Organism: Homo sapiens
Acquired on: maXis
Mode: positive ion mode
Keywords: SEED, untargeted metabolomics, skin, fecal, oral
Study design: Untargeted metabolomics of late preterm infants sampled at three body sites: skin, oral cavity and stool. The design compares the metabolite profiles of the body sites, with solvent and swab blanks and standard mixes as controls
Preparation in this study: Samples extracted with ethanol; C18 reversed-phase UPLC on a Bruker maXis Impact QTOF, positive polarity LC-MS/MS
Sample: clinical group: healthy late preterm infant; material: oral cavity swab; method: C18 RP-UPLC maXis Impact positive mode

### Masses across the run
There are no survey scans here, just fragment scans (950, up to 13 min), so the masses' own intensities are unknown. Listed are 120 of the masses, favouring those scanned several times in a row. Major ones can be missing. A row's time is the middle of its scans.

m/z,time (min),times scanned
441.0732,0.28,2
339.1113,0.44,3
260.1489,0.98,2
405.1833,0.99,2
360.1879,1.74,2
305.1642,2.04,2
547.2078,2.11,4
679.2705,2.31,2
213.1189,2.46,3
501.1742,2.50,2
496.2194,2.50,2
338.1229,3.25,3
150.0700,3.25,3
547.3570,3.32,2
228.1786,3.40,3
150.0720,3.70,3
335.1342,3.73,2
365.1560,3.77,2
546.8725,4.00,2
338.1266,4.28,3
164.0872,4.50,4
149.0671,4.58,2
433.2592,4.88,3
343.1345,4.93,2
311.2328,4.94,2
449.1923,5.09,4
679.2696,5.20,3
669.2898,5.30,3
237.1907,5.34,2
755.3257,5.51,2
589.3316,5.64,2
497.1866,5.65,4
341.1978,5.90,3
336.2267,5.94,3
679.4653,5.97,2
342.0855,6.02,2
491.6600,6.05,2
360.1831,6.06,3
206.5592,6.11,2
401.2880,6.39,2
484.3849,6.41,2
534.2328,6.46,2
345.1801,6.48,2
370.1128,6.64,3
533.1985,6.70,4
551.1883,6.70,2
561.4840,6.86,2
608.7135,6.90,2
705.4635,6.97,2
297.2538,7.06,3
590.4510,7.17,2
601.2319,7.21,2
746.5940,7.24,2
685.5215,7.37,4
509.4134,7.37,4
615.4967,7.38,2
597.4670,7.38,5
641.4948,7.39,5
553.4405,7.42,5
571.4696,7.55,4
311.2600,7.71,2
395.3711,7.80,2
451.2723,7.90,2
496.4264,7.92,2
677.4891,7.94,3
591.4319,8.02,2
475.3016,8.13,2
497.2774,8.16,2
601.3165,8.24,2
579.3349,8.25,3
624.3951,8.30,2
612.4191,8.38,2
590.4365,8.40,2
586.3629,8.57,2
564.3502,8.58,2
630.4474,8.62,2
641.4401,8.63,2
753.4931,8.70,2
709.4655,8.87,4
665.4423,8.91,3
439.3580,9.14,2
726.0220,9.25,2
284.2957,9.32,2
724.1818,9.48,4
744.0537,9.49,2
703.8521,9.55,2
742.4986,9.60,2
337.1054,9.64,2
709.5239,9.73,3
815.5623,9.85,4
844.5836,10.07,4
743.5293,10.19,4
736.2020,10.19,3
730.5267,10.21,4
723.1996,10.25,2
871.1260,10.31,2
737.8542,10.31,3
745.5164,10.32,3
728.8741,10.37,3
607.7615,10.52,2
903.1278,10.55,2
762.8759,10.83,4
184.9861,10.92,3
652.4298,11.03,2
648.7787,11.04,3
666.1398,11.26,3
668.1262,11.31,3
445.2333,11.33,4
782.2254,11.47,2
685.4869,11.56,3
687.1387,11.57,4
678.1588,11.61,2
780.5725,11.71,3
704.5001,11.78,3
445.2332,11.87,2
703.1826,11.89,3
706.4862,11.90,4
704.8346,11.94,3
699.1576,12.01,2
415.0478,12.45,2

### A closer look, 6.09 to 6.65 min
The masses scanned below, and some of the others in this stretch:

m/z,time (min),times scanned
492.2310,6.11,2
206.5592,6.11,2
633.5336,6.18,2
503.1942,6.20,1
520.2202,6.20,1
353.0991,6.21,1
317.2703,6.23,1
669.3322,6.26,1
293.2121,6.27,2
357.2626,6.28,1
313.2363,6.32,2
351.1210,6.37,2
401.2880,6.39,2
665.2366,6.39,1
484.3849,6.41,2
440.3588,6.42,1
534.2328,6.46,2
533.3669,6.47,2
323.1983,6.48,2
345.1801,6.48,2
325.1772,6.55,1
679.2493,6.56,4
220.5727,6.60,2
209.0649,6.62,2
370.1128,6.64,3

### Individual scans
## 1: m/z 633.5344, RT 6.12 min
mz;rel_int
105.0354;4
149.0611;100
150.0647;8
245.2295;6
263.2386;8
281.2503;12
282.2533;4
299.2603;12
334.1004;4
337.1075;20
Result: Ion formula probably C36H73O8+. This scan alone may not settle the call. (p = 0.82).
Annotated peaks:
- m/z 105.0354 C7H5O+
- m/z 149.0611 C9H9O2+
- m/z 245.2295 C18H29+
- m/z 263.2386 C18H31O+
- m/z 281.2503 C18H33O2+
- m/z 299.2603 C18H35O3+

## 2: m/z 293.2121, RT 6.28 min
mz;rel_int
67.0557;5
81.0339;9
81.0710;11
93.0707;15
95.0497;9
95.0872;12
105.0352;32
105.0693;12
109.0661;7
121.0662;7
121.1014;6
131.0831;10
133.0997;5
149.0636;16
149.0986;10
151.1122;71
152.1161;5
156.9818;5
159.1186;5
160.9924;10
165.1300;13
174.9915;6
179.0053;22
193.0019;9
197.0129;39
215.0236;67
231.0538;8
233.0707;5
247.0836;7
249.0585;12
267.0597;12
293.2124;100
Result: Ion formula probably C18H29O3+.

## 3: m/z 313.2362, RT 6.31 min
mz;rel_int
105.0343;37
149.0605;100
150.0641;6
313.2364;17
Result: Formula candidates: C18H33O4+ 0.48.

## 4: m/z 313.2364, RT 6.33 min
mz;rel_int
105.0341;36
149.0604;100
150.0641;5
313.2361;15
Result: Formula candidates: C18H33O4+ 0.69. If right, neutral C18H32O4, [M+H]+. Under C18H33O4+: fragment formulas: 149.0604 C9H9O2+, 105.0341 C7H5O+.

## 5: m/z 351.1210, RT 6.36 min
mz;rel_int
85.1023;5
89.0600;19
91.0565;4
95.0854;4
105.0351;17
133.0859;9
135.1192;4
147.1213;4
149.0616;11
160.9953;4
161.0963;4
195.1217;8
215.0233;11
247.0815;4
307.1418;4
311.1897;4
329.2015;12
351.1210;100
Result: The ion is C21H19O5+. This scan alone may not settle the call.

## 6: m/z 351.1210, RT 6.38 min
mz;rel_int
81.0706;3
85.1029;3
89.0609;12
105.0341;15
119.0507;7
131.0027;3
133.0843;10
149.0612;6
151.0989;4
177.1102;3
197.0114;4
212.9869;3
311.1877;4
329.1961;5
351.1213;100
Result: Ion formula probably C21H19O5+. This scan alone may not settle the call. (p = 0.87).
Annotated peaks:
- m/z 81.0706 C6H9+
- m/z 105.0341 C7H5O+
- m/z 119.0507 C8H7O+
- m/z 149.0612 C9H9O2+
- m/z 351.1213 C21H19O5+ precursor

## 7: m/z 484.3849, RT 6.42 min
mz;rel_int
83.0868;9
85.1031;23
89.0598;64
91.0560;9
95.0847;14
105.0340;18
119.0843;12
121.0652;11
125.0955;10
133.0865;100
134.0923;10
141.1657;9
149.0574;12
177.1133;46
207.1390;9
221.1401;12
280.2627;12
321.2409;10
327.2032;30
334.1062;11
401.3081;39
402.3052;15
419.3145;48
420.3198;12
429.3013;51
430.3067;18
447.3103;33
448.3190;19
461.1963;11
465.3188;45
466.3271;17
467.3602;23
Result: Ion formula probably C24H54NO8+. This scan alone may not settle the call.

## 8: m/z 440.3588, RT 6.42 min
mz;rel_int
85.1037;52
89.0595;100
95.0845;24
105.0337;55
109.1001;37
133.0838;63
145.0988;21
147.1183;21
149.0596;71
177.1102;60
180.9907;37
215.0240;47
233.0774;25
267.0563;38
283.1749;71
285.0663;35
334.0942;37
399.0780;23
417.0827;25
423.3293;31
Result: Likely formula C22H46O7 ([M+NH4]+, ion C22H50NO7+). Some main peaks are unassigned, so the spectrum may be mixed.

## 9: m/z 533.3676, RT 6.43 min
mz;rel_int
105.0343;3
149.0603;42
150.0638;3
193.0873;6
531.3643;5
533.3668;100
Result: Ion formula probably C26H54NaO9+. This ion alone may not settle the call. (p = 0.61).
Annotated peaks:
- m/z 105.0343 C7H5O+
- m/z 149.0603 C9H9O2+
- m/z 193.0873 C11H13O3+

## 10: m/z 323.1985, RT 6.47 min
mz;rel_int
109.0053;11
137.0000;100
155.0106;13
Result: [M+H]+ of C15H31O5P, probably butyl 3-dibutoxyphosphorylpropanoate, CCCCOC(=O)CCP(=O)(OCCCC)OCCCC. (p = 0.72). Likely class: Organic phosphonic acids and derivatives.
Possible structures for C15H31O5P [M+H]+ (probability):
- butyl 3-dibutoxyphosphorylpropanoate, CCCCOC(=O)CCP(=O)(OCCCC)OCCCC: 0.72
- other: 0.28
Annotated peaks:
- m/z 109.0053 C2H6O3P+
- m/z 137.0000 C3H6O4P+
- m/z 155.0106 C3H8O5P+

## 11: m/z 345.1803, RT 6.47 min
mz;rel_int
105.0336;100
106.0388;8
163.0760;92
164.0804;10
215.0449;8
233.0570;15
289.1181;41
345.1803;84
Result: Appears at about the same time as scan 10, and together they fit one molecule, C15H31O5P, as [M+H]+ there and [M+Na]+ here. That would make the ion C15H31NaO5P+.
Possible structures for C15H31O5P [M+Na]+ (probability):
- butyl 3-dibutoxyphosphorylpropanoate, CCCCOC(=O)CCP(=O)(OCCCC)OCCCC: 0.33
- butyl 2-dibutoxyphosphorylpropanoate, CCCCOC(=O)C(C)P(=O)(OCCCC)OCCCC: 0.05
- other: 0.62
Annotated peaks:
- m/z 105.0336 C7H5O+
- m/z 163.0760 C10H11O2+
- m/z 215.0449 C7H13NaO4P+
- m/z 233.0570 C7H15NaO5P+
- m/z 289.1181 C11H23NaO5P+ (C4H8 lost)
- m/z 345.1803 C15H31NaO5P+ precursor

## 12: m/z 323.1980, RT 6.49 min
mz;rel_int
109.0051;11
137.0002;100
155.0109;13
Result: [M+H]+ of C15H31O5P, probably butyl 3-dibutoxyphosphorylpropanoate, CCCCOC(=O)CCP(=O)(OCCCC)OCCCC. (p = 0.71).
Possible structures for C15H31O5P [M+H]+ (probability):
- butyl 3-dibutoxyphosphorylpropanoate, CCCCOC(=O)CCP(=O)(OCCCC)OCCCC: 0.71
- other: 0.29
Annotated peaks:
- m/z 109.0051 C2H6O3P+
- m/z 137.0002 C3H6O4P+
- m/z 155.0109 C3H8O5P+

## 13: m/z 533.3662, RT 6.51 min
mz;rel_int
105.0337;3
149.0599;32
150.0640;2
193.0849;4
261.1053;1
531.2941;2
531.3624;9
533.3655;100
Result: Ion formula probably C26H54NaO9+. This ion alone may not settle the call. (p = 0.52).
Annotated peaks:
- m/z 105.0337 C7H5O+
- m/z 149.0599 C9H9O2+

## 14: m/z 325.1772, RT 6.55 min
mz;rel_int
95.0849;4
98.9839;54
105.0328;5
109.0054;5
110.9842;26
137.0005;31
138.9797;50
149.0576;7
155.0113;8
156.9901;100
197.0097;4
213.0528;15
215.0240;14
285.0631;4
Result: Likely formula C14H29O6P ([M+H]+, ion C14H30O6P+). This scan alone may not settle the call. (p = 0.80).
Annotated peaks:
- m/z 95.0849 C7H11+
- m/z 98.9839 H4O4P+
- m/z 105.0328 C7H5O+
- m/z 109.0054 C2H6O3P+
- m/z 110.9842 CH4O4P+
- m/z 137.0005 C3H6O4P+
- m/z 138.9797 C2H4O5P+
- m/z 156.9901 C2H6O6P+
- m/z 213.0528 C6H14O6P+

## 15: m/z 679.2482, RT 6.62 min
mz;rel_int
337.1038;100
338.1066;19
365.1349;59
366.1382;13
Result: Formula candidates: C29H43O18+ 0.29.

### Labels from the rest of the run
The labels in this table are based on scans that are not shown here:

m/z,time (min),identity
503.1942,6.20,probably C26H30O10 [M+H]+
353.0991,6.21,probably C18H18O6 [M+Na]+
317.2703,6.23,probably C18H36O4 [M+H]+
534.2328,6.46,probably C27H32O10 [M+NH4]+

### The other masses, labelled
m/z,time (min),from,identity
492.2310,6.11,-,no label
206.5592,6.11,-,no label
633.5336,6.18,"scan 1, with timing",probably [2M+H]+ of the molecule that gives 317.2703 (C18H36O4)
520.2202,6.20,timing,probably [M+NH4]+ of the molecule that gives 503.1942 (C26H30O10)
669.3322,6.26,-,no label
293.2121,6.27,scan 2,tentatively C18H29O3+
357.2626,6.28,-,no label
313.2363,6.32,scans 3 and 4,no label
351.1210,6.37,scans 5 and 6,probably C21H19O5+
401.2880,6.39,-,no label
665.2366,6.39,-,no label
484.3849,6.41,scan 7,tentatively C24H54NO8+
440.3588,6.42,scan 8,probably C22H46O7 [M+NH4]+ (the spectrum may be mixed)
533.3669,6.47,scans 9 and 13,tentatively C26H54NaO9+
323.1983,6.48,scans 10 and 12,"likely butyl 3-dibutoxyphosphorylpropanoate, C15H31O5P [M+H]+, usually a lab contaminant"
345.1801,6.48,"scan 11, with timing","probably [M+Na]+ of the molecule that gives 323.1983 (likely butyl 3-dibutoxyphosphorylpropanoate), usually a lab contaminant"
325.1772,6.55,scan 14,probably C14H29O6P [M+H]+
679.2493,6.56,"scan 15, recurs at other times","no label (perhaps background, or a peak's tail)"
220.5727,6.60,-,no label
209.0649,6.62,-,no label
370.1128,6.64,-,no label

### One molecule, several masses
- At 6.20 min, 2 masses probably come from one molecule, C26H30O10: 503.1942 [M+H]+ and 520.2202 [M+NH4]+.
- At 6.23 min, 2 masses probably come from one molecule, C18H36O4: 317.2703 [M+H]+ and 633.5336 [2M+H]+.
- At 6.48 min, 2 masses probably come from one molecule, likely butyl 3-dibutoxyphosphorylpropanoate (C15H31O5P), usually a lab contaminant: 323.1983 [M+H]+ and 345.1801 [M+Na]+.